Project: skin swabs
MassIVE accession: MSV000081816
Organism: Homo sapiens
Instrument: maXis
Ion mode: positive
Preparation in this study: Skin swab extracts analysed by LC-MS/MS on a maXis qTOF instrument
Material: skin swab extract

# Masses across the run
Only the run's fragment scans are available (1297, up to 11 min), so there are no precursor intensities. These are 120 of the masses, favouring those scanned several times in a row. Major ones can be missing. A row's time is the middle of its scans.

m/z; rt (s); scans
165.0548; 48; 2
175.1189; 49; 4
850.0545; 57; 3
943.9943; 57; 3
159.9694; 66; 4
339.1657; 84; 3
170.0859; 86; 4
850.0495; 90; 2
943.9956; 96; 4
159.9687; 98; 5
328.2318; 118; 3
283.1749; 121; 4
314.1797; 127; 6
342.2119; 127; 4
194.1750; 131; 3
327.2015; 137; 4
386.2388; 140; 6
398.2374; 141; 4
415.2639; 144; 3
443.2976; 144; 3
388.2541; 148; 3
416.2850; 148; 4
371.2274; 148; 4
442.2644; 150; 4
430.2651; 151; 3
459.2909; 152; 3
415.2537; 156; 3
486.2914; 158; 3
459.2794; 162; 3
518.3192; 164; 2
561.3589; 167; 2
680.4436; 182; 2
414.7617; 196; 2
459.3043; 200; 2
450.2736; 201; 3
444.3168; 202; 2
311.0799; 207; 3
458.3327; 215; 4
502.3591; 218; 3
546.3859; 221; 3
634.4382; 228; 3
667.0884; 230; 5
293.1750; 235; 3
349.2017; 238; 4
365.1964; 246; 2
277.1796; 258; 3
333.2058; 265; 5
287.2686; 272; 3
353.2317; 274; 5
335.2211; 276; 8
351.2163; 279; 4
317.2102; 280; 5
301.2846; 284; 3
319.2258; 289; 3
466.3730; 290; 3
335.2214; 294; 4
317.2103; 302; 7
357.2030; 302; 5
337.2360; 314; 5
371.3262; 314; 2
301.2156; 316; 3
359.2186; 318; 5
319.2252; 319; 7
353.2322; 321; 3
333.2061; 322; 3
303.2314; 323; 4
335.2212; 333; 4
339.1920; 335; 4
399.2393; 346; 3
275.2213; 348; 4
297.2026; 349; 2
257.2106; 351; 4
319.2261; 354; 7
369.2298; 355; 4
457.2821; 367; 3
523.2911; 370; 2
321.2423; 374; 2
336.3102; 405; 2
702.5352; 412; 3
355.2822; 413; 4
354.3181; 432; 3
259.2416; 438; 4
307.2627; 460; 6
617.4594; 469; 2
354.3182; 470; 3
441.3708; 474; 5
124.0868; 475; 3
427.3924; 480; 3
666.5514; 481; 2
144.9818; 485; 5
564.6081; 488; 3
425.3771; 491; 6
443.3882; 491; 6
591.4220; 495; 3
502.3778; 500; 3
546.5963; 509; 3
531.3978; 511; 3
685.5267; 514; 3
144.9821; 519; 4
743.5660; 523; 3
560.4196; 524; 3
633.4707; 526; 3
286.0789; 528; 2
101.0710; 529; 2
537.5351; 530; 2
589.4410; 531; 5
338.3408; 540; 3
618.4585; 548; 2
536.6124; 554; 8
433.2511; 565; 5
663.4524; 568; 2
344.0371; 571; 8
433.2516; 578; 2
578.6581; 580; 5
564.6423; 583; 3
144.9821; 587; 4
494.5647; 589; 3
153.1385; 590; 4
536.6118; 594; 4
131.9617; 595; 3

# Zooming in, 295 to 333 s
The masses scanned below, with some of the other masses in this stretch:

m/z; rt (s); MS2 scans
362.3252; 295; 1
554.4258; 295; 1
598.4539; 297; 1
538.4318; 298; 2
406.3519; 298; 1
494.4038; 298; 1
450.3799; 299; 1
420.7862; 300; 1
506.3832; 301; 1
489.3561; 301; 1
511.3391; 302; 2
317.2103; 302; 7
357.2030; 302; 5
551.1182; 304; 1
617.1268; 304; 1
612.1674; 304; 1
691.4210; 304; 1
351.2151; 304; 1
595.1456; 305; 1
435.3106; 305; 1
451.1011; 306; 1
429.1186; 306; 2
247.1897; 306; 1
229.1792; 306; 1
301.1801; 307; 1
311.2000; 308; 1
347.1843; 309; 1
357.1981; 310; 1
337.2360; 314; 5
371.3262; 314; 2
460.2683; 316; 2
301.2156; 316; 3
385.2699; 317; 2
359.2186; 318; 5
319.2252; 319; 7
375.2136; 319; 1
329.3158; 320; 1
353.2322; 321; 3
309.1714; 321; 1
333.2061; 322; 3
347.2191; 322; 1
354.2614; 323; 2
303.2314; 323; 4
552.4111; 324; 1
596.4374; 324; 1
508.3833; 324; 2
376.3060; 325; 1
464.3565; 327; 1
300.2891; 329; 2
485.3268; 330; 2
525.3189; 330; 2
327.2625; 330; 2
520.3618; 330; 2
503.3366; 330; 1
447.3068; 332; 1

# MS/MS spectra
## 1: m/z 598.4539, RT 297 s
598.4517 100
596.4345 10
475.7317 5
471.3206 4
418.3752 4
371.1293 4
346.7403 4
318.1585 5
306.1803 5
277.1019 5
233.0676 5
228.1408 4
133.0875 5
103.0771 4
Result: Small ions: 103.0771 C5H11O2+.

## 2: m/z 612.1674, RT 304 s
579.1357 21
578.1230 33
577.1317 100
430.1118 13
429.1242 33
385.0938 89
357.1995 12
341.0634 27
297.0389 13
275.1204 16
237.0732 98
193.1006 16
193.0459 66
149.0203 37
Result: Best ion formula, uncertain: C30H30NO13+.
Fragment ions: 193.1006 C15H13+; 237.0732 C12H13O5+; 297.0389 C16H9O6+; 341.0634 C18H13O7+; 577.1317 C30H25O12+ loss of H2O + NH3; 578.1230 C29H24NO12+

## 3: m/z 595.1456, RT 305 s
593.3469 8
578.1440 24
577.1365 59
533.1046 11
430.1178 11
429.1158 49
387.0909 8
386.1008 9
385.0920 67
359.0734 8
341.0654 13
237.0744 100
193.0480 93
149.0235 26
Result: Tentatively O=C(O)c1ccc(C(=O)OCCOC(=O)c2ccc(C(=O)OCCOC(=O)c3ccc(C(=O)OCCO)cc3)cc2)cc1 (C30H26O13, [M+H]+).
Ranked candidates for C30H26O13 [M+H]+: O=C(O)c1ccc(C(=O)OCCOC(=O)c2ccc(C(=O)OCCOC(=O)c3ccc(C(=O)OCCO)cc3)cc2)cc1, p=58%; none of these, p=42%
Fragment ions: 149.0235 C8H5O3+; 193.0480 C10H9O4+; 237.0744 C12H13O5+; 341.0654 C18H13O7+; 359.0734 C18H15O8+; 385.0920 C20H17O8+; 387.0909 C16H19O11+; 533.1046 C28H21O11+ loss of C2H6O2; 577.1365 C30H25O12+ loss of H2O

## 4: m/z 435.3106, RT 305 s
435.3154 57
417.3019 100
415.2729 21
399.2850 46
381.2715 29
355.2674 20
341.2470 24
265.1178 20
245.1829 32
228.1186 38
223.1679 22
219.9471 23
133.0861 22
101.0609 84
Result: Best ion formula, uncertain: C26H43O5+. Much of the strong signal is not assigned to this ion.

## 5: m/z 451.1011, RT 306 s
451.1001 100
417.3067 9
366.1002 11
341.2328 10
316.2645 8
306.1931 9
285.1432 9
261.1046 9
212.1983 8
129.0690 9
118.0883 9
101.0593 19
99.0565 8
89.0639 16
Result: Best ion formula, uncertain: C22H20NaO9+. Another ion of the same compound would help confirm this.

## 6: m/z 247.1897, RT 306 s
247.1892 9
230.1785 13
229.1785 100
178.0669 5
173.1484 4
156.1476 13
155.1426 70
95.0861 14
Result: A weak lead: MG 10:0, C13H26O4, [M+H]+.
Fragment ions: 95.0861 C7H11+; 155.1426 C10H19O+ loss of C3H8O3; 229.1785 C13H25O3+ loss of H2O; 247.1892 precursor

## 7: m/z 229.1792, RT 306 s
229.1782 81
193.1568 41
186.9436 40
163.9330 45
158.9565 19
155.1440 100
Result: Best ion formula, uncertain: C13H25O3+.
Fragment ions: 155.1440 C10H19O+ loss of C3H6O2; 193.1568 C13H21O+ loss of 2 H2O; 229.1782 precursor

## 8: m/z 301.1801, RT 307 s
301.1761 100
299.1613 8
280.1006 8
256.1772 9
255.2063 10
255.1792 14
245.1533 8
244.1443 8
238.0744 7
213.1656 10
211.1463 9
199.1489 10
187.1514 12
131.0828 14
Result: Best ion formula, uncertain: C19H25O3+. A better scan would help confirm this.

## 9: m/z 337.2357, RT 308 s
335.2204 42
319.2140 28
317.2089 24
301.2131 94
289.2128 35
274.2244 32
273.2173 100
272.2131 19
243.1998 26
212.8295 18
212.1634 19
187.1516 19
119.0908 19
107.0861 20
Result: Precursor loses 2 H2O to 301.2131, CH2O2 + H2O to 273.2173. Small ions: 107.0861 C8H11+.

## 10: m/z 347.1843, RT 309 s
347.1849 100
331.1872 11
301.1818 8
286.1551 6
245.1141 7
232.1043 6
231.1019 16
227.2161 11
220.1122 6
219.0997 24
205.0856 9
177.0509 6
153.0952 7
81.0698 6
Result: Composition C20H27O5+; not identified further.

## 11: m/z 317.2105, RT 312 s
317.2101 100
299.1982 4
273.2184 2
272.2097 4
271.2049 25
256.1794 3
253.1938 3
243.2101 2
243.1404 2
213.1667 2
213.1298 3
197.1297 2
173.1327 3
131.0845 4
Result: Composition C20H29O3+; not identified further.
Fragment ions: 131.0845 C10H11+; 173.1327 C13H17+; 243.1404 C16H19O2+ loss of C4H10O; 243.2101 C18H27+ loss of C2H2O3; 253.1938 C19H25+ loss of CH2O2 + H2O; 271.2049 C19H27O+ loss of CH2O2; 273.2184 C19H29O+ loss of CO2; 299.1982 C20H27O2+ loss of H2O; 317.2101 precursor

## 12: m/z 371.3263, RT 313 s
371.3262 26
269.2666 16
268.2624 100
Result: Best ion formula, uncertain: C21H43N2O3+.
Fragment ions: 268.2624 C17H34NO+; 371.3262 precursor

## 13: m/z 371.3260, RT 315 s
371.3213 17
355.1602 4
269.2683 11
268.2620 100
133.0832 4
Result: Composition C21H43N2O3+; not identified further.
Fragment ions: 268.2620 C17H34NO+

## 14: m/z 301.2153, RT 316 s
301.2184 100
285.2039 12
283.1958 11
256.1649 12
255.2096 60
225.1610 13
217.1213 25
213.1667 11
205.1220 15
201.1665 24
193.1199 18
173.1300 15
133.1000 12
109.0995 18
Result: Composition C20H29O2+; not identified further.
Fragment ions: 109.0995 C8H13+; 133.1000 C10H13+; 193.1199 C12H17O2+; 205.1220 C13H17O2+ loss of C7H12; 217.1213 C14H17O2+ loss of C6H12; 225.1610 C17H21+ loss of C3H8O2; 255.2096 C19H27+ loss of CH2O2; 301.2184 precursor

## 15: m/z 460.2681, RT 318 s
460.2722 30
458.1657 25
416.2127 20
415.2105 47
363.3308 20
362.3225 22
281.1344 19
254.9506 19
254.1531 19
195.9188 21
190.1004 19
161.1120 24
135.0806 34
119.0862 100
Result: Precursor loses C2H7N to 415.2105.

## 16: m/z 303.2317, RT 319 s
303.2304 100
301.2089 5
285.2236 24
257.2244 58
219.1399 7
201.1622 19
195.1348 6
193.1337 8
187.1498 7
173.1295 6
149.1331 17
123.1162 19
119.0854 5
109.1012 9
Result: Composition C20H31O2+; not identified further. Likely class: Prenol lipids.
Fragment ions: 109.1012 C8H13+; 119.0854 C9H11+; 123.1162 C9H15+; 149.1331 C11H17+; 187.1498 C14H19+; 201.1622 C15H21+; 219.1399 C14H19O2+ loss of C6H12; 257.2244 C19H29+ loss of CH2O2; 285.2236 C20H29O+ loss of H2O; 303.2304 precursor

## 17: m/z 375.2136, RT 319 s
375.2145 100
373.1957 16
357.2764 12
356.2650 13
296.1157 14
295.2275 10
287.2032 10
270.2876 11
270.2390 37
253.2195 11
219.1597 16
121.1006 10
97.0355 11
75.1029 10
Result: Best ion formula, uncertain: C20H32NaO5+. Another ion of the same compound would help confirm this.

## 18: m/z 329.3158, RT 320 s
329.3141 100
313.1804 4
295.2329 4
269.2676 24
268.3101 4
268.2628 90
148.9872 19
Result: Likely formula C19H40N2O2 ([M+H]+, ion C19H41N2O2+). A better scan would help confirm this.
Ranked candidates for C19H40N2O2 [M+H]+: N,N-dimethyl-3-(tetradecanoylamino)propan-1-amine oxide, CCCCCCCCCCCCCC(=O)NCCC[N+](C)(C)[O-], p=42%; none of these, p=58%
Fragment ions: 268.2628 C17H34NO+ loss of C2H7NO; 329.3141 precursor

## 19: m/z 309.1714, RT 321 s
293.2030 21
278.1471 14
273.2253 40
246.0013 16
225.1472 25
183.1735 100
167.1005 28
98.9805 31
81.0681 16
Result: Best ion formula, uncertain: C14H29O5S+. A better scan would help confirm this.

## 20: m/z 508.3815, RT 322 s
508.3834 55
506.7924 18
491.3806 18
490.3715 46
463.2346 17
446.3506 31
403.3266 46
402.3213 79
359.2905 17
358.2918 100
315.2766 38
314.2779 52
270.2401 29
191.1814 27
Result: Precursor loses H2O to 490.3715. Candidate ion formulas, none certain: C26H54NO8+, score 0.74. The first would be C26H53NO8 as [M+H]+. Under C26H54NO8+: assigned ions: 490.3715 C26H52NO7+, 446.3506 C24H48NO6+, 402.3213 C22H44NO5+, 359.2905 C24H39O2+, 358.2918 C20H40NO4+, 270.2401 C16H32NO2+, 191.1814 C14H23+.

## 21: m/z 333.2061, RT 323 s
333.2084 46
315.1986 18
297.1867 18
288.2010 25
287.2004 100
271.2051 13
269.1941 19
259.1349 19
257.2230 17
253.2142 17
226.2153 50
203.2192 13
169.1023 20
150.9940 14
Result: Likely formula C20H28O4 ([M+H]+, ion C20H29O4+).
Fragment ions: 169.1023 C13H13+; 259.1349 C16H19O3+ loss of C4H10O; 271.2051 C19H27O+ loss of CH2O3; 287.2004 C19H27O2+ loss of CH2O2; 297.1867 C20H25O2+ loss of 2 H2O; 315.1986 C20H27O3+ loss of H2O; 333.2084 precursor

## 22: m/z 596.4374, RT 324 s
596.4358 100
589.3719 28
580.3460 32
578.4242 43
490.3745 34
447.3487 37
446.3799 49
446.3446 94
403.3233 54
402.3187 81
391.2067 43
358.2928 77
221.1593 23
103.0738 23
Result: Likely formula C30H61NO10 ([M+H]+, ion C30H62NO10+). A better scan would help confirm this.
Ranked candidates for C30H61NO10 [M+H]+: CCCCCCCCCCCC(=O)N(CCOCCOCCOCCO)CCOCCOCCOCCOCCO (in silico), p=12%; CCCCCCCCCCCC(=O)NCCOCCOCCOCCOCCOCCOCCOCCOCCO, p=4%; none of these, p=84%
Fragment ions: 103.0738 C5H11O2+; 358.2928 C20H40NO4+; 402.3187 C22H44NO5+; 446.3446 C24H48NO6+; 446.3799 C25H52NO5+; 490.3745 C26H52NO7+; 578.4242 C30H60NO9+ loss of H2O; 596.4358 precursor

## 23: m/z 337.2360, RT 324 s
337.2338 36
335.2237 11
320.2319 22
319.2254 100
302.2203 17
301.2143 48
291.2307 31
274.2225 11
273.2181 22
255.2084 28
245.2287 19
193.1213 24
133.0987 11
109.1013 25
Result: Best ion formula, uncertain: C20H33O4+.
Fragment ions: 109.1013 C8H13+; 193.1213 C12H17O2+; 245.2287 C18H29+ loss of C2H4O4; 255.2084 C19H27+; 273.2181 C19H29O+ loss of CH2O2 + H2O; 291.2307 C19H31O2+ loss of CH2O2; 301.2143 C20H29O2+ loss of 2 H2O; 319.2254 C20H31O3+ loss of H2O; 337.2338 precursor

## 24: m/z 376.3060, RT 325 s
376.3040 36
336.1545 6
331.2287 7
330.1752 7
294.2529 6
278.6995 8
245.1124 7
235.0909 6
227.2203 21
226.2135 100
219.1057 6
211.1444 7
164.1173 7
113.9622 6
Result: Best ion formula, uncertain: C20H42NO5+. A better scan would help confirm this.

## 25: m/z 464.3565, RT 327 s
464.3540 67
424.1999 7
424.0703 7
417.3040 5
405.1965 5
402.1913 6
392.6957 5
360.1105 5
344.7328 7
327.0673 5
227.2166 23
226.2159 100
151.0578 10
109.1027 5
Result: Best ion formula, uncertain: C24H50NO7+.
Fragment ions: 109.1027 C8H13+; 226.2159 C14H28NO+; 464.3540 precursor

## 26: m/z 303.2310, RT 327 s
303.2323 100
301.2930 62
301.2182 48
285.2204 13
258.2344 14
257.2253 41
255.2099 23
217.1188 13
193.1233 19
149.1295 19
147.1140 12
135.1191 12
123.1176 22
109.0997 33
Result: Composition C20H31O2+; not identified further.
Fragment ions: 109.0997 C8H13+; 123.1176 C9H15+; 193.1233 C12H17O2+; 255.2099 C19H27+ loss of CH4O2; 257.2253 C19H29+ loss of CH2O2; 285.2204 C20H29O+ loss of H2O; 303.2323 precursor

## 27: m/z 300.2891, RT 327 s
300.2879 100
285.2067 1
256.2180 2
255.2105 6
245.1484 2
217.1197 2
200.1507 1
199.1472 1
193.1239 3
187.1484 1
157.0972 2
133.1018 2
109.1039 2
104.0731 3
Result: Best ion formula, uncertain: C18H38NO2+. A better scan would help confirm this.

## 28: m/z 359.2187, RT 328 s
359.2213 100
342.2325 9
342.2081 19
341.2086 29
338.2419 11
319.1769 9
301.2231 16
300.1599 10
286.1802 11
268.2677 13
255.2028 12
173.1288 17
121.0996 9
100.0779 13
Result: Composition C20H32NaO4+; not identified further. A better scan would help confirm this.

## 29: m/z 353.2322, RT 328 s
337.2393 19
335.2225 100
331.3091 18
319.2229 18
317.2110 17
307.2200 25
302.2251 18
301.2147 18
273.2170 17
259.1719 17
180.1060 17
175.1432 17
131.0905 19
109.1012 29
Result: Composition C20H33O5+; not identified further.

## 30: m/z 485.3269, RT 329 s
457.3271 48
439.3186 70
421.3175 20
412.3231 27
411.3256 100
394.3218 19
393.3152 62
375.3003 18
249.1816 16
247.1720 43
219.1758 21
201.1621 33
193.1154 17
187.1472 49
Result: Composition C30H45O5+; not identified further.
Fragment ions: 187.1472 C14H19+; 201.1621 C15H21+; 219.1758 C15H23O+; 375.3003 C28H39+; 393.3152 C28H41O+ loss of C2H4O4; 411.3256 C28H43O2+ loss of C2H2O3; 439.3186 C29H43O3+ loss of CH2O2; 457.3271 C29H45O4+ loss of CO

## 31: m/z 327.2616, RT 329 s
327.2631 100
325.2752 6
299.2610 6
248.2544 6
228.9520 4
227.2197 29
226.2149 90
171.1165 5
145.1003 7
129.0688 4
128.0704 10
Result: Likely formula C18H34N2O3 ([M+H]+, ion C18H35N2O3+). A better scan would help confirm this.
Fragment ions: 128.0704 C6H10NO2+; 129.0688 C10H9+; 145.1003 C11H13+; 171.1165 C13H15+; 226.2149 C14H28NO+; 327.2631 precursor

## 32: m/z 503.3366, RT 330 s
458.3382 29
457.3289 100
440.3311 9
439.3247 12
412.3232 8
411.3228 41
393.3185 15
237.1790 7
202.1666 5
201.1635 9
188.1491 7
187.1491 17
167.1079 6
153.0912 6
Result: Likely formula C30H46O6 ([M+H]+, ion C30H47O6+).
Ranked candidates for C30H46O6 [M+H]+: CC1(C)CCC2(C(=O)O)CCC3(C)C(=CCC4C(C)(CC(=O)O)C(C(C)(C)C(=O)O)CCC43C)C2C1, p=14%; Medicagenic acid, CC1(C)CCC2(C(=O)O)CCC3(C)C(=CCC4C5(C)CC(O)C(O)C(C)(C(=O)O)C5CCC43C)C2C1, p=8%; C=C(C)C1CCC2(C(=O)O)CCC3(C)C(CCC4C(C)(CC(=O)O)C(C(C)(C)C(=O)O)CCC43C)C12, p=4%; none of these, p=74%
Fragment ions: 153.0912 C9H13O2+; 167.1079 C10H15O2+; 187.1491 C14H19+; 201.1635 C15H21+; 411.3228 C28H43O2+ loss of C2H4O4; 439.3247 C29H43O3+ loss of CH2O2 + H2O; 457.3289 C29H45O4+ loss of CH2O2

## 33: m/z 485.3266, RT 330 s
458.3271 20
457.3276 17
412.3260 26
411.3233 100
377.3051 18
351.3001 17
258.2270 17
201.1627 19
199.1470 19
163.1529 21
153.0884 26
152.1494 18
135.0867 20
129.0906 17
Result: Comes out with scan 32, and together they fit one molecule, C30H46O6, as [M+H]+ there and [M+H-H2O]+ here. That would make the ion C30H45O5+.
Fragment ions: 129.0906 C7H13O2+; 199.1470 C15H19+; 201.1627 C15H21+; 351.3001 C26H39+; 377.3051 C24H41O3+; 411.3233 C28H43O2+ loss of C2H2O3; 457.3276 C29H45O4+ loss of CO

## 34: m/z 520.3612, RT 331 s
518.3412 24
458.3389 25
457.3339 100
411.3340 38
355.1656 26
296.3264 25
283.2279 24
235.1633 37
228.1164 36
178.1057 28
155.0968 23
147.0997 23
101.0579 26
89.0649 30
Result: Appears at about the same time as scan 32, and together they fit one molecule, C30H46O6, as [M+H]+ there and [M+NH4]+ here. The ion is then C30H50NO6+.

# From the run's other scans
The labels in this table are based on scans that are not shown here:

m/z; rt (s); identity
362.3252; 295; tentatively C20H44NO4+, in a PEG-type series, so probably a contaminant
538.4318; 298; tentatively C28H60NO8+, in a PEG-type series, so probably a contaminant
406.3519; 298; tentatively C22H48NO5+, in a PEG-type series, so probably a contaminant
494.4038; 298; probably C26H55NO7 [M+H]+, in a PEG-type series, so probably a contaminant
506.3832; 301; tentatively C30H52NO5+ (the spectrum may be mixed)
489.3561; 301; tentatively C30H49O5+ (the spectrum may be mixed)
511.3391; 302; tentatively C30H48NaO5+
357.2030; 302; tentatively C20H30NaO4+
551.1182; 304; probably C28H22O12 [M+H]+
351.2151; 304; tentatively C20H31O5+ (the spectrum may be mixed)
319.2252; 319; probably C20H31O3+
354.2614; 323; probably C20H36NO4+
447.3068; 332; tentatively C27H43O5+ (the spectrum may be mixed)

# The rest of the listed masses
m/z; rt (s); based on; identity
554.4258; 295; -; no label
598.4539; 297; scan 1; no label
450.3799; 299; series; probably an ethoxylated polymer, in a series 44.026 Da apart in neutral mass
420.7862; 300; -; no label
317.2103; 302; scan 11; C20H29O3+
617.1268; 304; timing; probably [M+Na]+ of the molecule that gives 595.1456 (C30H26O13), usually a lab contaminant
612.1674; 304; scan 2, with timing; probably [M+NH4]+ of the molecule that gives 595.1456 (C30H26O13), usually a lab contaminant
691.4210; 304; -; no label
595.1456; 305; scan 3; tentatively O=C(O)c1ccc(C(=O)OCCOC(=O)c2ccc(C(=O)OCCOC(=O)c3ccc(C(=O)OCCO)cc3)cc2)cc1, C30H26O13 [M+H]+, usually a lab contaminant
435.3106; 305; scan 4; tentatively C26H43O5+ (the spectrum may be mixed)
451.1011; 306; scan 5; tentatively C22H20NaO9+
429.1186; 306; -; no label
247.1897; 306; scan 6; tentatively MG 10:0, C13H26O4 [M+H]+
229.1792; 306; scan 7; tentatively C13H25O3+
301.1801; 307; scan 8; tentatively C19H25O3+
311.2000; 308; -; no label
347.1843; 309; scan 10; probably C20H27O5+
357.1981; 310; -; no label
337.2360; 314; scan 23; tentatively C20H33O4+
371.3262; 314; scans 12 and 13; tentatively C21H43N2O3+
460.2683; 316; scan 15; no label
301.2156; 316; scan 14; C20H29O2+
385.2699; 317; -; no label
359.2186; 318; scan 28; probably C20H32NaO4+
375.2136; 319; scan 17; tentatively C20H32NaO5+
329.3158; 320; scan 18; probably C19H40N2O2 [M+H]+
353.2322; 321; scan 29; probably C20H33O5+
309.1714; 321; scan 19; tentatively C14H29O5S+
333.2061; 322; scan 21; probably C20H28O4 [M+H]+
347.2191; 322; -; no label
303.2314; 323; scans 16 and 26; C20H31O2+
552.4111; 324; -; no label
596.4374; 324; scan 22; probably C30H61NO10 [M+H]+
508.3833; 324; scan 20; no label
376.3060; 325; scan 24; tentatively C20H42NO5+
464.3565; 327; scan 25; tentatively C24H50NO7+
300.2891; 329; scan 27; tentatively C18H38NO2+
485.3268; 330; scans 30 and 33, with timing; probably [M+H-H2O]+ of the molecule that gives 503.3366 (C30H46O6)
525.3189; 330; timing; probably [M+Na]+ of the molecule that gives 503.3366 (C30H46O6)
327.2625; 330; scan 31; probably C18H34N2O3 [M+H]+
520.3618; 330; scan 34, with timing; probably [M+NH4]+ of the molecule that gives 503.3366 (C30H46O6)
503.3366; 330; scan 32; probably C30H46O6 [M+H]+

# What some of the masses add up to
- At 305 s, 3 masses probably come from one molecule, tentatively O=C(O)c1ccc(C(=O)OCCOC(=O)c2ccc(C(=O)OCCOC(=O)c3ccc(C(=O)OCCO)cc3)cc2)cc1 (C30H26O13), usually a lab contaminant: 595.1456 [M+H]+, 617.1268 [M+Na]+ and 612.1674 [M+NH4]+.
- At 330 s, 4 masses probably come from one molecule, C30H46O6: 503.3366 [M+H]+, 525.3189 [M+Na]+, 520.3618 [M+NH4]+ and 485.3268 [M+H-H2O]+.